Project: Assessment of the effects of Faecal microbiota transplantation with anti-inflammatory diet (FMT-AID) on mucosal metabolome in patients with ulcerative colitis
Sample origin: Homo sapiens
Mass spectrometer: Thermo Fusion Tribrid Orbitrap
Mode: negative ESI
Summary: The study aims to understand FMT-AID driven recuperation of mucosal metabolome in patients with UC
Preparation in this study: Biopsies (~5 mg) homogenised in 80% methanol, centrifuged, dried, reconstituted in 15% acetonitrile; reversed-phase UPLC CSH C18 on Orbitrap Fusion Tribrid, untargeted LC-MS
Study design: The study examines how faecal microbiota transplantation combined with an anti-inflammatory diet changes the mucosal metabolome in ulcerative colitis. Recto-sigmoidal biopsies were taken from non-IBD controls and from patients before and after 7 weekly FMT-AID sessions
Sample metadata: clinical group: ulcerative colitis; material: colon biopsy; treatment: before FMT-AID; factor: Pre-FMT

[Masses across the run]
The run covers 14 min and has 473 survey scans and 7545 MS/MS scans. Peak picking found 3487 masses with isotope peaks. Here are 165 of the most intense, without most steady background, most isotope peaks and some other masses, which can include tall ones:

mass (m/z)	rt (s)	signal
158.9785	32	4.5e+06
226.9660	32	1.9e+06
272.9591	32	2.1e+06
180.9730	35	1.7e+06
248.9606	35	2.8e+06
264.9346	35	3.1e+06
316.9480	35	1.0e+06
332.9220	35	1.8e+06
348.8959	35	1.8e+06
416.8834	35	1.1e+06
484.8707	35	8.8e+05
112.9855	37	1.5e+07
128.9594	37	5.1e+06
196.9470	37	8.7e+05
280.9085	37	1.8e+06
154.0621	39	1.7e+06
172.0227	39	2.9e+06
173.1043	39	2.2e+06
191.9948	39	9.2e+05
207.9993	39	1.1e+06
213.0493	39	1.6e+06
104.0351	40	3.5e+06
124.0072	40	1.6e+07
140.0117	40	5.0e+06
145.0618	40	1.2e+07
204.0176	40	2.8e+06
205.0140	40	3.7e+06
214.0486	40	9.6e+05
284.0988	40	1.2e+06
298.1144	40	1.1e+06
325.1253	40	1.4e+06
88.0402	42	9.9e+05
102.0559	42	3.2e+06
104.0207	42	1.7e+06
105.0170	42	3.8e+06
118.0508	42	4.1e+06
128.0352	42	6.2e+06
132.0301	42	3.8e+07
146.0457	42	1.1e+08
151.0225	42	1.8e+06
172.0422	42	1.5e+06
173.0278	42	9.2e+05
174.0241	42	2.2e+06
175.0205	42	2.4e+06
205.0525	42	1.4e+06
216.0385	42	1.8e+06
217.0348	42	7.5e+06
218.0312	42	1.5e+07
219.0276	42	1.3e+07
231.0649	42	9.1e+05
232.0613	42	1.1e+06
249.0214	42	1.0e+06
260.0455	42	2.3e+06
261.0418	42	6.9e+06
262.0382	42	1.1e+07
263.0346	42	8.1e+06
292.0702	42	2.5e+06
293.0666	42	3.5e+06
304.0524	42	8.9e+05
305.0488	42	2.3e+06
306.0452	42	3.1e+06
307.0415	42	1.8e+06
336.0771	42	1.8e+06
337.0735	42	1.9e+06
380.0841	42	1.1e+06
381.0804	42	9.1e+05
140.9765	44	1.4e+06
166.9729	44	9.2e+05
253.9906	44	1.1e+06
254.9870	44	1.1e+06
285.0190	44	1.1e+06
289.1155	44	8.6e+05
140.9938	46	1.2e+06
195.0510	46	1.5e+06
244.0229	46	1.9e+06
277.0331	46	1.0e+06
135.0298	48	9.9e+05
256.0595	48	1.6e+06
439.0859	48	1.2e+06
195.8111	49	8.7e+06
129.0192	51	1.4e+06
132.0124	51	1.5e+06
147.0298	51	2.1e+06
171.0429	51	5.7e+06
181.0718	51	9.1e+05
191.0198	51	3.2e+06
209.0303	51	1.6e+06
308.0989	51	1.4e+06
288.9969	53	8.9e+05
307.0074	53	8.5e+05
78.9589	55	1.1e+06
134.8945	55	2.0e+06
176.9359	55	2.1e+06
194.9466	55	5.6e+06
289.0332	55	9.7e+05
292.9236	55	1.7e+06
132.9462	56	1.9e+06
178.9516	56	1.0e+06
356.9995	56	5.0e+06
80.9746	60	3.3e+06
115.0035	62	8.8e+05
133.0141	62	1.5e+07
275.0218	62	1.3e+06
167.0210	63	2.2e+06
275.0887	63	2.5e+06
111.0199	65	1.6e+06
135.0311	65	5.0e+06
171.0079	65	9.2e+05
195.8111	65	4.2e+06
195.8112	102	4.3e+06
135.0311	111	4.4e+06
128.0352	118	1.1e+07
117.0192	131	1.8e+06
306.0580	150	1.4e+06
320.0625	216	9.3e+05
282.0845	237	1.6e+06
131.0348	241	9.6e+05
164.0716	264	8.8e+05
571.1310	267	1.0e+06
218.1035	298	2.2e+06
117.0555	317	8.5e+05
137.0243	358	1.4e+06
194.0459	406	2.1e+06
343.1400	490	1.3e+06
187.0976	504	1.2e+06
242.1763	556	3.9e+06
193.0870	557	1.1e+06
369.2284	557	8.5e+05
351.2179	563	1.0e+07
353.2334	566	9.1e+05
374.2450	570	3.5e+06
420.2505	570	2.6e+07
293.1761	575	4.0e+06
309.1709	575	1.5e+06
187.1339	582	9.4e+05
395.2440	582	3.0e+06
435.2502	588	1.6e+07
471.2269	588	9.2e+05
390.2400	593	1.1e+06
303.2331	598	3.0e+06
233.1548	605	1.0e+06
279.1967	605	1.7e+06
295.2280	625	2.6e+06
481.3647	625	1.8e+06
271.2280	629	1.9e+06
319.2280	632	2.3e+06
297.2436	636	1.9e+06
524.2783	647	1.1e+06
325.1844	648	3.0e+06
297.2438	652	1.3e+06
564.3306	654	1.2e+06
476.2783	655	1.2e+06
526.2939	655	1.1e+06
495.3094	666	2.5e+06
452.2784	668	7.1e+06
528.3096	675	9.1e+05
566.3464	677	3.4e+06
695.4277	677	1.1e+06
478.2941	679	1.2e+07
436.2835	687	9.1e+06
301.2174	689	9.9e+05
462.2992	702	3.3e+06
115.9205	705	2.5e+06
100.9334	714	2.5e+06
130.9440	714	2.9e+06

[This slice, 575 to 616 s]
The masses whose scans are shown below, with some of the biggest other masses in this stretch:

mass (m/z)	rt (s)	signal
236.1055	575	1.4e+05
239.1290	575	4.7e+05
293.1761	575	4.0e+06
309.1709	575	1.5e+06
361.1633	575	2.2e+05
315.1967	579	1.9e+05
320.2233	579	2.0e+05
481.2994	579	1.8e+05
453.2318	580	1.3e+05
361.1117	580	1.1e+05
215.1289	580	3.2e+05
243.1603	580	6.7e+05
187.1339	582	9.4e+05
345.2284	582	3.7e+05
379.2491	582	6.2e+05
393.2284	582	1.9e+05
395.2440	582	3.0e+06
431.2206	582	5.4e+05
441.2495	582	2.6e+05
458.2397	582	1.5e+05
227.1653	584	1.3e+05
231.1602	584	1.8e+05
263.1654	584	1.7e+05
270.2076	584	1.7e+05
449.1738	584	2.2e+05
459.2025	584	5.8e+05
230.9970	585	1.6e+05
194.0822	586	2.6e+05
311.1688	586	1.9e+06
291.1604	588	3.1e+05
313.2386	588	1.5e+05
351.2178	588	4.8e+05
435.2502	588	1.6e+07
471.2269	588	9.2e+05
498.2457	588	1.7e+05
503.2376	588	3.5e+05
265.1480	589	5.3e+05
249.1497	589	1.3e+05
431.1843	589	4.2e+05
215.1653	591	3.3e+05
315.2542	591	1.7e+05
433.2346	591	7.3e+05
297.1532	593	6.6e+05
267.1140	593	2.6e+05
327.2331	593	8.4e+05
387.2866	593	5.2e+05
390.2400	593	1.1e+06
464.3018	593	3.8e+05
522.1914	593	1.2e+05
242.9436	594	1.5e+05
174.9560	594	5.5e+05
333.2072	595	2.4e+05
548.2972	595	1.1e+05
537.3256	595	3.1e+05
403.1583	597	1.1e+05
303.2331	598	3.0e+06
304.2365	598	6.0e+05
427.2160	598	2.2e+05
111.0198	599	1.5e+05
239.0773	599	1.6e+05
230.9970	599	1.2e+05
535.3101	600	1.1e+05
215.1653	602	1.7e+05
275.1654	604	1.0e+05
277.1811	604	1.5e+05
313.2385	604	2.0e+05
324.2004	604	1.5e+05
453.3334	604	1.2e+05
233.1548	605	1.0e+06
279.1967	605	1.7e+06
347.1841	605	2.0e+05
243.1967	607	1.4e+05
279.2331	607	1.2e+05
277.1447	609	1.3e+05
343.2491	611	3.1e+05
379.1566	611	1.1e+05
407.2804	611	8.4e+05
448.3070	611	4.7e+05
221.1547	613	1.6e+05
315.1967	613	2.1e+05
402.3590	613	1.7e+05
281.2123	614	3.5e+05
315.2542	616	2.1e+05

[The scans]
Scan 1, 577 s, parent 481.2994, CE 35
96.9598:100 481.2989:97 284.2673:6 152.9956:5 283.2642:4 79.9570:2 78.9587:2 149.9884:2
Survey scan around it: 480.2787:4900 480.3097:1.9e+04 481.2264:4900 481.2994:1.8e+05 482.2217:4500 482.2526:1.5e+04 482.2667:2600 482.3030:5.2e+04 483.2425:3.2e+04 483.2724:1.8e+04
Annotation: Likely formula C27H46O5S ([M-H]-, ion C27H45O5S-). Likely class: Steroids and steroid derivatives.
Chance of each structure for C27H46O5S [M-H]-:
  larsucosterol, CC(CCCC(C)(C)O)C1CCC2C3CC=C4CC(OS(=O)(=O)O)CCC4(C)C3CCC12C (45%)
  CC(C)CCCC(C)C1CCC2C3CC4OC45CC(OS(=O)(=O)O)CCC5(C)C3CCC12C (7%)
  hydroxycholesterol 3-sulfate, CC(C)C(O)CCC(C)C1CCC2C3CC=C4CC(OS(=O)(=O)O)CCC4(C)C3CCC12C (5%)
  hydroxycholesterol 24-sulfate, CC(C)C(CCC(C)C1CCC2C3CC=C4CC(O)CCC4(C)C3CCC12C)OS(=O)(=O)O (4%)
  CC(C)CCCC(C)C1CCC2C3C(O)C=C4CC(OS(=O)(=O)O)CCC4(C)C3CCC12C (4%)
  other (35%)
Peak formulas, by exact mass:
  96.9598 HO4S-
  481.2989 C27H45O5S- precursor

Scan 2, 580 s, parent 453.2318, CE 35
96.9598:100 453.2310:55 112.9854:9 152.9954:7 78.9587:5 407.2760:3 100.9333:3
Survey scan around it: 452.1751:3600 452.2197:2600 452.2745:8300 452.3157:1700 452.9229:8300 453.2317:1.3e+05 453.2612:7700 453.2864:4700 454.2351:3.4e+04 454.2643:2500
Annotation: The ion is C24H37O6S-. This ion alone may not settle the call.
Peak formulas, by exact mass:
  96.9598 HO4S-
  453.2310 C24H37O6S- precursor

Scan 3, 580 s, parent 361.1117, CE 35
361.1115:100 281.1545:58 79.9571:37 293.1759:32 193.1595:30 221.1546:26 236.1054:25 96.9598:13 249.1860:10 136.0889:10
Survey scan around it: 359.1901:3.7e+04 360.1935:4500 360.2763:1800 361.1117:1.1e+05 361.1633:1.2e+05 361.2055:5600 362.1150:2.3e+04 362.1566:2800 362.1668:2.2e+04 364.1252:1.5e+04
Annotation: Mass differences fit SO3 to 281.1545. The spectrum may be mixed.

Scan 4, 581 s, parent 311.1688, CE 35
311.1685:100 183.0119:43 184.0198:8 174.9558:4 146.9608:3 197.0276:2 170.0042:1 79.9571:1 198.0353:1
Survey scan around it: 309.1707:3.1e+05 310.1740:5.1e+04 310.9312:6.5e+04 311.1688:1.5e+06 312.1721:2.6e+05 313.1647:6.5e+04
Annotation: The ion is C17H27O3S-. Likely class: Benzene and substituted derivatives.
Peak formulas, by exact mass:
  183.0119 C8H7O3S-
  184.0198 C8H8O3S-•
  311.1685 C17H27O3S- precursor

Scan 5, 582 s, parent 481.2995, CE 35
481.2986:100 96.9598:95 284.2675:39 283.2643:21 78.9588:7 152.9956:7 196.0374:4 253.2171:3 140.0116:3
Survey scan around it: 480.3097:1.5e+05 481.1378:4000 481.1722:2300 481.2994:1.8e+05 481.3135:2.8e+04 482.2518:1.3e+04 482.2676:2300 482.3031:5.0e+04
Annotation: Likely formula C27H46O5S ([M-H]-, ion C27H45O5S-). Likely class: Steroids and steroid derivatives.
Chance of each structure for C27H46O5S [M-H]-:
  larsucosterol, CC(CCCC(C)(C)O)C1CCC2C3CC=C4CC(OS(=O)(=O)O)CCC4(C)C3CCC12C (45%)
  CC(C)CCCC(C)C1CCC2C3CC4OC45CC(OS(=O)(=O)O)CCC5(C)C3CCC12C (7%)
  hydroxycholesterol 3-sulfate, CC(C)C(O)CCC(C)C1CCC2C3CC=C4CC(OS(=O)(=O)O)CCC4(C)C3CCC12C (5%)
  hydroxycholesterol 24-sulfate, CC(C)C(CCC(C)C1CCC2C3CC=C4CC(O)CCC4(C)C3CCC12C)OS(=O)(=O)O (4%)
  CC(C)CCCC(C)C1CCC2C3C(O)C=C4CC(OS(=O)(=O)O)CCC4(C)C3CCC12C (4%)
  other (35%)
Peak formulas, by exact mass:
  96.9598 HO4S-
  283.2643 C18H35O2-
  481.2986 C27H45O5S- precursor

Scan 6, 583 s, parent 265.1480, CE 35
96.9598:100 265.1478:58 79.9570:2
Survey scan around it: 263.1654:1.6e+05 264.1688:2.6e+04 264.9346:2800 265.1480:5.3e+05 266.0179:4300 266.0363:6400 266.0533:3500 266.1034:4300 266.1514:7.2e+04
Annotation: Likely formula C12H26O4S ([M-H]-, ion C12H25O4S-). Likely class: Organic sulfuric acids and derivatives.
Peak formulas, by exact mass:
  96.9598 HO4S-
  265.1478 C12H25O4S- precursor

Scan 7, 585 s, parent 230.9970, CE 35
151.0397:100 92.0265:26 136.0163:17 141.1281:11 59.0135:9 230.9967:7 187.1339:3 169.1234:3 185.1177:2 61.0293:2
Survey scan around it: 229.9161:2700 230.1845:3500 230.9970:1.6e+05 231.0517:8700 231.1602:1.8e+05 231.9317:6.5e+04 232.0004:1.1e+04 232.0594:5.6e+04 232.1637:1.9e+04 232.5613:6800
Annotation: Likely formula C8H8O6S ([M-H]-, ion C8H7O6S-).
Chance of each structure for C8H8O6S [M-H]-:
  methyl-4-hydroxybenzoate O-sulfate, COC(=O)c1ccc(OS(=O)(=O)O)cc1 (49%)
  Vanillin-4-sulfate, COc1cc(C=O)ccc1OS(=O)(=O)O (4%)
  COC(=O)c1cccc(OS(=O)(=O)O)c1 (in silico) (3%)
  other (44%)
Peak formulas, by exact mass:
  59.0135 C2H3O2-
  92.0265 C6H4O-•
  136.0163 C7H4O3-•
  151.0397 C8H7O3-
  230.9967 C8H7O6S- precursor

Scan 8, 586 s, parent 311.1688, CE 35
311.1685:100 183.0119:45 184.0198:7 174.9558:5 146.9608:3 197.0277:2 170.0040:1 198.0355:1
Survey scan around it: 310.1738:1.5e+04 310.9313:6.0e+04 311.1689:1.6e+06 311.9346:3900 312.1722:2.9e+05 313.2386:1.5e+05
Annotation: The ion is C17H27O3S-. Likely class: Benzene and substituted derivatives.
Peak formulas, by exact mass:
  183.0119 C8H7O3S-
  184.0198 C8H8O3S-•
  311.1685 C17H27O3S- precursor

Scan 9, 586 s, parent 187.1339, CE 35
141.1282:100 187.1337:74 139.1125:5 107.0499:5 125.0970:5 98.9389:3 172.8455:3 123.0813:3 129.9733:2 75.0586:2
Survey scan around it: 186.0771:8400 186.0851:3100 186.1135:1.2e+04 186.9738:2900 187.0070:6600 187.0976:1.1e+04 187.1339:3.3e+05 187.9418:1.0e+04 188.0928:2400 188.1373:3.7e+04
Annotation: The ion is C10H19O3-. Likely class: Fatty Acyls.
Peak formulas, by exact mass:
  107.0499 C7H7O-
  125.0970 C8H13O-
  139.1125 C9H15O-
  141.1282 C9H17O-
  187.1337 C10H19O3- precursor

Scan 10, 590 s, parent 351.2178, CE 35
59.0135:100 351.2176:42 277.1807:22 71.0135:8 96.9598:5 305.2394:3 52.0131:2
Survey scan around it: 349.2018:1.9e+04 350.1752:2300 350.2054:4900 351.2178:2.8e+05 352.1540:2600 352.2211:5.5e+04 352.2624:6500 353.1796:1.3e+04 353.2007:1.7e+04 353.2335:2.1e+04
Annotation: The ion is C20H31O5-.
Peak formulas, by exact mass:
  59.0135 C2H3O2-
  71.0135 C3H3O2-
  277.1807 C17H25O3-
  351.2176 C20H31O5- precursor

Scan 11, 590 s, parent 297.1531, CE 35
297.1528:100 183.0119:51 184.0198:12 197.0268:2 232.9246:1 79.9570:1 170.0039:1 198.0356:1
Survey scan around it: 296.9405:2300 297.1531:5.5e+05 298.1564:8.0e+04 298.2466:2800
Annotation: Likely formula C16H26O3S ([M-H]-, ion C16H25O3S-). Likely class: Benzene and substituted derivatives.
Chance of each structure for C16H26O3S [M-H]-:
  4-decan-3-ylbenzenesulfonic acid, CCCCCCCC(CC)c1ccc(S(=O)(=O)O)cc1 (19%)
  4-decan-2-ylbenzenesulfonic acid, CCCCCCCCC(C)c1ccc(S(=O)(=O)O)cc1 (7%)
  4-decylbenzenesulfonic acid, CCCCCCCCCCc1ccc(S(=O)(=O)O)cc1 (5%)
  4-decan-5-ylbenzenesulfonic acid, CCCCCC(CCCC)c1ccc(S(=O)(=O)O)cc1 (4%)
  C10-LAS, CCCCCCC(CCC)c1ccc(S(=O)(=O)O)cc1 (4%)
  other (61%)
Peak formulas, by exact mass:
  183.0119 C8H7O3S-
  184.0198 C8H8O3S-•
  197.0268 C9H9O3S-
  297.1528 C16H25O3S- precursor

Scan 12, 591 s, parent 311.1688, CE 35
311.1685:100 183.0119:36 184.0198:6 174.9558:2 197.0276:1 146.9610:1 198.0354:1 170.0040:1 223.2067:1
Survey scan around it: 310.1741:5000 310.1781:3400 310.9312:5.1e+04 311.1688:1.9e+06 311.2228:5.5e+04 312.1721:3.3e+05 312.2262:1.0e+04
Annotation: The ion is C17H27O3S-. Likely class: Benzene and substituted derivatives.
Peak formulas, by exact mass:
  183.0119 C8H7O3S-
  184.0198 C8H8O3S-•
  311.1685 C17H27O3S- precursor

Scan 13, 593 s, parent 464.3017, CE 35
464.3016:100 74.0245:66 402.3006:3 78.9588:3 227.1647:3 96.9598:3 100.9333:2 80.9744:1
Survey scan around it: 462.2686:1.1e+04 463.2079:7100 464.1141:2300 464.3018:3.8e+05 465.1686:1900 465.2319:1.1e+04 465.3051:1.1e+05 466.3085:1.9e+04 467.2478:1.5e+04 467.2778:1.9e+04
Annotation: glycocholic acid, CC(CCC(=O)NCC(=O)O)C1CCC2C3C(O)CC4CC(O)CCC4(C)C3CC(O)C12C or a close isomer (C26H43NO6, [M-H]-). Likely class: Steroids and steroid derivatives.
Chance of each structure for C26H43NO6 [M-H]-:
  glycocholic acid, CC(CCC(=O)NCC(=O)O)C1CCC2C3C(O)CC4CC(O)CCC4(C)C3CC(O)C12C (28%)
  glycohyocholic acid, CC(CCC(=O)NCC(=O)O)C1CCC2C3C(O)C(O)C4CC(O)CCC4(C)C3CCC12C (9%)
  CC(CCC(=O)NCC(=O)O)C1CCC2C3CC(O)C4CC(O)CCC4(C)C3CC(O)C12C (7%)
  CC(CCC(=O)NCC(=O)O)C1CCC2C3(O)CCC4CC(O)CCC4(C)C3CC(O)C12C (6%)
  CC(CCC(=O)NCC(=O)O)C1CCC2C3CC(O)C4(O)CC(O)CCC4(C)C3CCC12C (5%)
  other (45%)
Peak formulas, by exact mass:
  74.0245 C2H4NO2-
  227.1647 C13H23O3-
  402.3006 C25H40NO3-
  464.3016 C26H42NO6- precursor

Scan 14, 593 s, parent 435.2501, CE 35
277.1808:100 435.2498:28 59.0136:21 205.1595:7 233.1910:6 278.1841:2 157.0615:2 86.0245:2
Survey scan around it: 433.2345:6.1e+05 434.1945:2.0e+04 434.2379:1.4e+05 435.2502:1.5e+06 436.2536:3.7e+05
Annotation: Likely formula C23H36N2O6 ([M-H]-, ion C23H35N2O6-). Likely class: Carboxylic acids and derivatives.
Chance of each structure for C23H36N2O6 [M-H]-:
  CC(C)(C)c1cc(CCC(=O)OCCNC(=O)C(=O)NCCO)cc(C(C)(C)C)c1O (in silico) (22%)
  other (78%)
Peak formulas, by exact mass:
  59.0136 C2H3O2-
  205.1595 C14H21O-
  233.1910 C16H25O-
  277.1808 C17H25O3-
  435.2498 C23H35N2O6- precursor

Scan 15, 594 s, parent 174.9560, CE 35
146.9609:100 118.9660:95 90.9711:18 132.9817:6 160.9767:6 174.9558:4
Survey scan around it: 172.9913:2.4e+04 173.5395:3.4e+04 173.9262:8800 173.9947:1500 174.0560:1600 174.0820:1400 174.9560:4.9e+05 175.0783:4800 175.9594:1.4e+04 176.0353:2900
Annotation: Likely calcium adduct ion: CaC3H3O6-.

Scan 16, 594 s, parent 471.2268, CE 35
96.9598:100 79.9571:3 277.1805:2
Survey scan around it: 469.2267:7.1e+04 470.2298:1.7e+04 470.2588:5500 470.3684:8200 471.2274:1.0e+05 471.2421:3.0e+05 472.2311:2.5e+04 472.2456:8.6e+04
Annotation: Appears at about the same time as scan 14, and together they fit one molecule, C23H36N2O6, as [M-H]- there and [M+Cl]- here. The ion is then C23H36ClN2O6-.

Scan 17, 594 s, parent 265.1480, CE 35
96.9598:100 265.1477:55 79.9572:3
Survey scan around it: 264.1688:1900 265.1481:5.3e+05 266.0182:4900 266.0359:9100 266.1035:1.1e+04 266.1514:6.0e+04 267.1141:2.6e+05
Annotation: Likely Dodecyl sulfate, CCCCCCCCCCCCOS(=O)(=O)O or a close isomer (C12H26O4S, [M-H]-). Likely class: Organic sulfuric acids and derivatives.
Peak formulas, by exact mass:
  96.9598 HO4S-
  265.1477 C12H25O4S- precursor

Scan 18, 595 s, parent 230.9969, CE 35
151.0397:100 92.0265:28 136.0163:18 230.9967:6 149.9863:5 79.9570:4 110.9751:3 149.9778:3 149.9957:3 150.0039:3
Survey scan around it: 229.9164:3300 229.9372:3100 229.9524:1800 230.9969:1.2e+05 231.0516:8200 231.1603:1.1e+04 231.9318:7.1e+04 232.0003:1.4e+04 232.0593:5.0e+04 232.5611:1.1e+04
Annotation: Likely formula C8H8O6S ([M-H]-, ion C8H7O6S-).
Chance of each structure for C8H8O6S [M-H]-:
  methyl-4-hydroxybenzoate O-sulfate, COC(=O)c1ccc(OS(=O)(=O)O)cc1 (49%)
  Vanillin-4-sulfate, COc1cc(C=O)ccc1OS(=O)(=O)O (4%)
  COC(=O)c1cccc(OS(=O)(=O)O)c1 (in silico) (3%)
  other (44%)
Peak formulas, by exact mass:
  92.0265 C6H4O-•
  136.0163 C7H4O3-•
  151.0397 C8H7O3-
  230.9967 C8H7O6S- precursor

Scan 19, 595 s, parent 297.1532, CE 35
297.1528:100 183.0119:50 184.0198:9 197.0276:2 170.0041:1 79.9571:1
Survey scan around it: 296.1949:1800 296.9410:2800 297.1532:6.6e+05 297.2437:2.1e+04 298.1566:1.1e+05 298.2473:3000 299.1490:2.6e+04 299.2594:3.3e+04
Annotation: The ion is C16H25O3S-. Likely class: Benzene and substituted derivatives.
Peak formulas, by exact mass:
  183.0119 C8H7O3S-
  184.0198 C8H8O3S-•
  297.1528 C16H25O3S- precursor

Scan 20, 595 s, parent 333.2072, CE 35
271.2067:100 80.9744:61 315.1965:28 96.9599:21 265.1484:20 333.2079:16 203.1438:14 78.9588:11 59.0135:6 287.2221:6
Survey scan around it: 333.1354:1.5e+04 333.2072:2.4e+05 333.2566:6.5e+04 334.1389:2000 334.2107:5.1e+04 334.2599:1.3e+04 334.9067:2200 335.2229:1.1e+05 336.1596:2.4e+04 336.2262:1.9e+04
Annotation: Likely formula C20H30O4 ([M-H]-, ion C20H29O4-).
Chance of each structure for C20H30O4 [M-H]-:
  CCCCCC=CC=C1C(=O)CC(O)C1CC=CCCCC(=O)O (30%)
  Prostaglandin J2, CCCCCC(O)C=CC1C(=O)C=CC1CC=CCCCC(=O)O (15%)
  CCCCCC=CC=C1C(=O)CCC1C=CC(O)CCCC(=O)O (7%)
  other (48%)
Peak formulas, by exact mass:
  59.0135 C2H3O2-
  203.1438 C14H19O-
  271.2067 C19H27O-
  315.1965 C20H27O3-
  333.2079 C20H29O4- precursor

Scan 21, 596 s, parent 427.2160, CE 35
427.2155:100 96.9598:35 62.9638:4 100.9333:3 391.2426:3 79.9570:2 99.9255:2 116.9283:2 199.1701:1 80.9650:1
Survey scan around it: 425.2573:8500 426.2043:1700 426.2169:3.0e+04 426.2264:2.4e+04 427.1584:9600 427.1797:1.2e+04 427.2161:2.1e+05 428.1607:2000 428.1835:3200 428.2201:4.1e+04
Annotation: Formula candidates: C22H35O6S- 0.64. The first would be C22H36O6S as [M-H]-. If C22H35O6S-: peaks explained: 199.1701 C12H23O2-, 96.9598 HO4S-.

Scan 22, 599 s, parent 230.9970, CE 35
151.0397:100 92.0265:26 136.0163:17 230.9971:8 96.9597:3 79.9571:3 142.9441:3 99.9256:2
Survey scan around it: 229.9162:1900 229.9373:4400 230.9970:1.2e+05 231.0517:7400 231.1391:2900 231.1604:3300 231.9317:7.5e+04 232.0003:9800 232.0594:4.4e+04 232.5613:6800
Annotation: Likely formula C8H8O6S ([M-H]-, ion C8H7O6S-).
Chance of each structure for C8H8O6S [M-H]-:
  methyl-4-hydroxybenzoate O-sulfate, COC(=O)c1ccc(OS(=O)(=O)O)cc1 (49%)
  Vanillin-4-sulfate, COc1cc(C=O)ccc1OS(=O)(=O)O (4%)
  COC(=O)c1cccc(OS(=O)(=O)O)c1 (in silico) (3%)
  other (44%)
Peak formulas, by exact mass:
  92.0265 C6H4O-•
  136.0163 C7H4O3-•
  151.0397 C8H7O3-
  230.9971 C8H7O6S- precursor

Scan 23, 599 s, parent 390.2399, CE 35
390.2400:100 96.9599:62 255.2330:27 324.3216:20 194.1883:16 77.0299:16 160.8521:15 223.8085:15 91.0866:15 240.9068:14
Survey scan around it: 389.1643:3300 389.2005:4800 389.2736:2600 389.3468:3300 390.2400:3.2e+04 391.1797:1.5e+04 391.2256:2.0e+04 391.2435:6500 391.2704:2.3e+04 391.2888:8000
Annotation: Best ion formula, uncertain: C21H32N3O4-. A better scan would help confirm this. Much of the strong signal is not assigned to this ion.

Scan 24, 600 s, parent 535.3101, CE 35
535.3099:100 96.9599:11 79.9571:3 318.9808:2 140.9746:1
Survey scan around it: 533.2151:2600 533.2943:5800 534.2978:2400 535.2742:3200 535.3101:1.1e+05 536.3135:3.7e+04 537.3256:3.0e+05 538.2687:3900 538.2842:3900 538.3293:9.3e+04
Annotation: Best ion formula, uncertain: C30H47O6S-.
Chance of each structure for C30H48O6S [M-H]-:
  CC(C)=CC(=O)CC(C)C1CCC2(C)C3CCC4C(C)(COS(=O)(=O)O)C(O)CCC45CC35CCC12C (40%)
  CC(C)=CC(=O)CC(C)C1CCC2(C)C3CCC4C(C)(CO)C(OS(=O)(=O)O)CCC45CC35CCC12C (10%)
  other (50%)
Peak formulas, by exact mass:
  96.9599 HO4S-
  535.3099 C30H47O6S- precursor

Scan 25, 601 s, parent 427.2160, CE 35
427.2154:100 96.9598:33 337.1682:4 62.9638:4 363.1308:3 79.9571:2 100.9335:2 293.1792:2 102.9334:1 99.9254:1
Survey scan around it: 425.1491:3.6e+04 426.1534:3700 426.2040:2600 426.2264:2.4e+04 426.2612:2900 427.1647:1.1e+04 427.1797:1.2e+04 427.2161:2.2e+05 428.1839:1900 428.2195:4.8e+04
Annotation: Likely formula C22H36O6S ([M-H]-, ion C22H35O6S-).
Chance of each structure for C22H36O6S [M-H]-:
  CC1(C2CCC3C2(C)CCC2C(C)(C)C(OS(=O)(=O)O)CCC23C)CCC(=O)O1 (12%)
  C=C1CCC2C(C)(COC(C)=O)CCCC2(C)C1CCC(C)=CCOS(=O)(=O)O (in silico) (4%)
  other (84%)
Peak formulas, by exact mass:
  96.9598 HO4S-
  293.1792 C14H29O4S-
  337.1682 C15H29O6S-
  427.2154 C22H35O6S- precursor

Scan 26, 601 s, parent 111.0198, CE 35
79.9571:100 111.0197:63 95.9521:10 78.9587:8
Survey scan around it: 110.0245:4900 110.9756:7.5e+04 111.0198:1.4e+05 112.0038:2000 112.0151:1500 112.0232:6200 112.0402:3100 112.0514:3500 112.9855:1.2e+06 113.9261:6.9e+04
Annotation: Likely inorganic or metal-containing ion.

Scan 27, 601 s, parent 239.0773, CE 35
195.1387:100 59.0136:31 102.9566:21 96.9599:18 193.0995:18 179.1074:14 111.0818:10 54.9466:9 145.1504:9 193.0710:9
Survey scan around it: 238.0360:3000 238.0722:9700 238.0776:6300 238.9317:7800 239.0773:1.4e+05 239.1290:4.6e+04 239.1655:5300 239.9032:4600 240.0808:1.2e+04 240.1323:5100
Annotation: The ion is C8H15O8-. Much of the strong signal is not assigned to this ion.

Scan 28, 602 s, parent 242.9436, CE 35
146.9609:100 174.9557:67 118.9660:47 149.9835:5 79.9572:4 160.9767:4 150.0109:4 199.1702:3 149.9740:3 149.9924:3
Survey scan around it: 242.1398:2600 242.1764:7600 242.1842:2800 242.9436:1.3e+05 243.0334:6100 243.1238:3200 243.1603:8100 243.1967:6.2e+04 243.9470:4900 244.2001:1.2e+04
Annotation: Likely inorganic or metal-containing ion.

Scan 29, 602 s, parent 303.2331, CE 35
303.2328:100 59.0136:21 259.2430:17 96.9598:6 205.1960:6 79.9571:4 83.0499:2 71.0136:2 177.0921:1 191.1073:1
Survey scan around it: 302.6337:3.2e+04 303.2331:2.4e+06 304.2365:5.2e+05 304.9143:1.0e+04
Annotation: Likely formula C20H32O2 ([M-H]-, ion C20H31O2-). Likely class: Fatty Acyls.
Peak formulas, by exact mass:
  59.0136 C2H3O2-
  71.0136 C3H3O2-
  83.0499 C5H7O-
  177.0921 C11H13O2-
  191.1073 C12H15O2-
  205.1960 C15H25-
  259.2430 C19H31-
  303.2328 C20H31O2- precursor

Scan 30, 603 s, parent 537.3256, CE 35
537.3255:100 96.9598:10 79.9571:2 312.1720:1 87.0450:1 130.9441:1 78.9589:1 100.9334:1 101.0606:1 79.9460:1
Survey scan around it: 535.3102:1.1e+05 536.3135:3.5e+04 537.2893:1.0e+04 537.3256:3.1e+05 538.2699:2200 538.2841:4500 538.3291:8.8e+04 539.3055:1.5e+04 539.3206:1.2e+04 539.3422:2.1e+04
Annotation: Likely formula C30H50O6S ([M-H]-, ion C30H49O6S-).
Chance of each structure for C30H50O6S [M-H]-:
  CC(C)=CC(O)CC(C)C1CCC2(C)C3CCC4C(C)(CO)C(OS(=O)(=O)O)CCC45CC35CCC12C (13%)
  other (87%)
Peak formulas, by exact mass:
  87.0450 C4H7O2-
  96.9598 HO4S-
  101.0606 C5H9O2-
  537.3255 C30H49O6S- precursor

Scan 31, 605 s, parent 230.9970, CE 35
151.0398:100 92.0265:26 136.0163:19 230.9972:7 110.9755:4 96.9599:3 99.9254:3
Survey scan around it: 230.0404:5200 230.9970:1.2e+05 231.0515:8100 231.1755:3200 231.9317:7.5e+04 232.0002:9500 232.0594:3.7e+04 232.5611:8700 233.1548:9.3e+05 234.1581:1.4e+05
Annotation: Likely formula C8H8O6S ([M-H]-, ion C8H7O6S-).
Chance of each structure for C8H8O6S [M-H]-:
  methyl-4-hydroxybenzoate O-sulfate, COC(=O)c1ccc(OS(=O)(=O)O)cc1 (49%)
  Vanillin-4-sulfate, COc1cc(C=O)ccc1OS(=O)(=O)O (4%)
  COC(=O)c1cccc(OS(=O)(=O)O)c1 (in silico) (3%)
  other (44%)
Peak formulas, by exact mass:
  92.0265 C6H4O-•
  136.0163 C7H4O3-•
  151.0398 C8H7O3-
  230.9972 C8H7O6S- precursor

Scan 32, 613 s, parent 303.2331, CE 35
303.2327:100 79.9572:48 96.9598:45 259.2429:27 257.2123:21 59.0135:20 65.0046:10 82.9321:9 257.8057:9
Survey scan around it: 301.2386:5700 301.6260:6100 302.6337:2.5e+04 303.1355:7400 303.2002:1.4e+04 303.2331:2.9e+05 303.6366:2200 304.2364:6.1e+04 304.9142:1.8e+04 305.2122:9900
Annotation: Best ion formula, uncertain: C20H31O2-.

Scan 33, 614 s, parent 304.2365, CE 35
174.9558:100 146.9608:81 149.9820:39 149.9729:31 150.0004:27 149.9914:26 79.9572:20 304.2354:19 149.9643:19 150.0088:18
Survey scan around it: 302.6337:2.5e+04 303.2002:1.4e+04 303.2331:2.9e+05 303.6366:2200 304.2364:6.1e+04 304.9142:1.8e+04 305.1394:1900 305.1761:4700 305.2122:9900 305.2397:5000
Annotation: Best ion formula, uncertain: C20H31O2-. What was isolated is the M+1 isotope of that ion.

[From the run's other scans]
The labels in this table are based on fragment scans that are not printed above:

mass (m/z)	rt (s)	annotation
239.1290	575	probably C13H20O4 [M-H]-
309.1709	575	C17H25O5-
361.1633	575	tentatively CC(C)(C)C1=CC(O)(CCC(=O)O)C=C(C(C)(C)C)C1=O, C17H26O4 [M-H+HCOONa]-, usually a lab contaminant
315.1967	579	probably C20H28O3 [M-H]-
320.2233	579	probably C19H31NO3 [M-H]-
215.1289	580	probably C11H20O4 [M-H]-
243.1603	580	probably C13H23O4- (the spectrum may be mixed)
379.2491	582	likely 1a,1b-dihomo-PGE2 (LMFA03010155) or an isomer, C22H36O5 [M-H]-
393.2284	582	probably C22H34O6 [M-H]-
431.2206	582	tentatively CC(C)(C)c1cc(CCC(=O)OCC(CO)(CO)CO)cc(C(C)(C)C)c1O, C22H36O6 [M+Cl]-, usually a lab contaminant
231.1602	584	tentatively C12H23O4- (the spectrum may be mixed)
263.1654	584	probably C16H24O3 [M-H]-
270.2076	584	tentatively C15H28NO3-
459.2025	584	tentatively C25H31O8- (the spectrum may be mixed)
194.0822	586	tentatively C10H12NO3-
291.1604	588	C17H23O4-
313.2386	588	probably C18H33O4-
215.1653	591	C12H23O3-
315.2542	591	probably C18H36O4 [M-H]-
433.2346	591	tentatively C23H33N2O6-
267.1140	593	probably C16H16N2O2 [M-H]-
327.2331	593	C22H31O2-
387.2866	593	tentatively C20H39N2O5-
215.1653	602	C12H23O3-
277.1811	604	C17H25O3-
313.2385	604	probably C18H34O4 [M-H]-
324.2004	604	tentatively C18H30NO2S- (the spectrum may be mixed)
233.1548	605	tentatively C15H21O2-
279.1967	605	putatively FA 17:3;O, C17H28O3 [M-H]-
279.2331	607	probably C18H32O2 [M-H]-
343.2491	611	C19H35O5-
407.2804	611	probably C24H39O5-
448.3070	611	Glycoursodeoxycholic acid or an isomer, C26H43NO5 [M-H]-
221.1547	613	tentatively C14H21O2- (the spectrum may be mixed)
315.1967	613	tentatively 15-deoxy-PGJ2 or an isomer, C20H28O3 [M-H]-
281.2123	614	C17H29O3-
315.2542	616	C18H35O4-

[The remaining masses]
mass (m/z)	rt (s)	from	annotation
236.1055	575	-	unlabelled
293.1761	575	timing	probably [M-H]- of the molecule that gives 361.1633 (tentatively CC(C)(C)C1=CC(O)(CCC(=O)O)C=C(C(C)(C)C)C1=O), usually a lab contaminant
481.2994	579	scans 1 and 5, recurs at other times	probably C27H46O5S [M-H]- (perhaps background, or a peak's tail)
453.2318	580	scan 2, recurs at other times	probably C24H37O6S- (perhaps background, or a peak's tail)
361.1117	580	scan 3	unlabelled
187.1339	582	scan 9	C10H19O3-
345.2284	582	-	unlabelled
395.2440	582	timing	probably [M-H]- of the molecule that gives 431.2206 (C22H36O6), usually a lab contaminant
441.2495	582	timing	probably [M+HCOO]- of the molecule that gives 431.2206 (C22H36O6), usually a lab contaminant
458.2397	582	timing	probably [M+NO3]- of the molecule that gives 431.2206 (C22H36O6), usually a lab contaminant
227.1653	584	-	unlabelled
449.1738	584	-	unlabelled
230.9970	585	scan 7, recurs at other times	probably C8H8O6S [M-H]- (perhaps background, or a peak's tail)
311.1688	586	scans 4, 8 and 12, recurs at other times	C17H27O3S- (perhaps background, or a peak's tail)
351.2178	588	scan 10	C20H31O5-
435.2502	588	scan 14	probably C23H36N2O6 [M-H]-
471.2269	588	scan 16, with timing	probably [M+Cl]- of the molecule that gives 435.2502 (C23H36N2O6)
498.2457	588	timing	probably [M+NO3]- of the molecule that gives 435.2502 (C23H36N2O6)
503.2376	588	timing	probably [M-H+HCOONa]- of the molecule that gives 435.2502 (C23H36N2O6)
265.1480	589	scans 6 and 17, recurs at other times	likely Dodecyl sulfate or an isomer, C12H26O4S [M-H]-, usually a lab contaminant (perhaps background, or a peak's tail)
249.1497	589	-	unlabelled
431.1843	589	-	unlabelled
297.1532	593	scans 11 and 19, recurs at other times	probably C16H26O3S [M-H]- (perhaps background, or a peak's tail)
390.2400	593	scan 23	tentatively C21H32N3O4- (the spectrum may be mixed)
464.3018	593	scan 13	glycocholic acid or an isomer, C26H43NO6 [M-H]-
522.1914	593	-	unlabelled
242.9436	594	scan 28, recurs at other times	probably an inorganic or metal-containing ion (perhaps background, or a peak's tail)
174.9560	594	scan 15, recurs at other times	probably a calcium adduct ion (perhaps background, or a peak's tail)
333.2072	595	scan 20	probably C20H30O4 [M-H]-
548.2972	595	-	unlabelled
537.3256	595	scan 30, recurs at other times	probably C30H50O6S [M-H]- (perhaps background, or a peak's tail)
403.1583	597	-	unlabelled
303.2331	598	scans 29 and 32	probably C20H32O2 [M-H]-
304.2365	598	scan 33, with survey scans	probably an isotope peak of 303.2331
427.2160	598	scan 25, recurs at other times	probably C22H36O6S [M-H]- (perhaps background, or a peak's tail)
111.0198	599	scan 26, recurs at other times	probably an inorganic or metal-containing ion (perhaps background, or a peak's tail)
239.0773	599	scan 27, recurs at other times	probably C8H15O8- (the spectrum may be mixed) (perhaps background, or a peak's tail)
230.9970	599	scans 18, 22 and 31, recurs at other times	probably C8H8O6S [M-H]- (perhaps background, or a peak's tail)
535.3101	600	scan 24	tentatively C30H47O6S-
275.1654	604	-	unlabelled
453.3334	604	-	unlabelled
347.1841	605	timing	probably [M-H+HCOONa]- of the molecule that gives 279.1967 (putatively FA 17:3;O)
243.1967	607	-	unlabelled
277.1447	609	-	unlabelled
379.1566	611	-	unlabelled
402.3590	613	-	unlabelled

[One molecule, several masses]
- At 575 s, 2 masses probably come from one molecule, tentatively CC(C)(C)C1=CC(O)(CCC(=O)O)C=C(C(C)(C)C)C1=O (C17H26O4), usually a lab contaminant: 361.1633 [M-H+HCOONa]- and 293.1761 [M-H]-.
- At 582 s, 4 masses probably come from one molecule, tentatively CC(C)(C)c1cc(CCC(=O)OCC(CO)(CO)CO)cc(C(C)(C)C)c1O (C22H36O6), usually a lab contaminant: 431.2206 [M+Cl]-, 395.2440 [M-H]-, 441.2495 [M+HCOO]- and 458.2397 [M+NO3]-.
- At 588 s, 4 masses probably come from one molecule, C23H36N2O6: 435.2502 [M-H]-, 471.2269 [M+Cl]-, 498.2457 [M+NO3]- and 503.2376 [M-H+HCOONa]-.
- At 605 s, 2 masses probably come from one molecule, putatively FA 17:3;O (C17H28O3): 279.1967 [M-H]- and 347.1841 [M-H+HCOONa]-.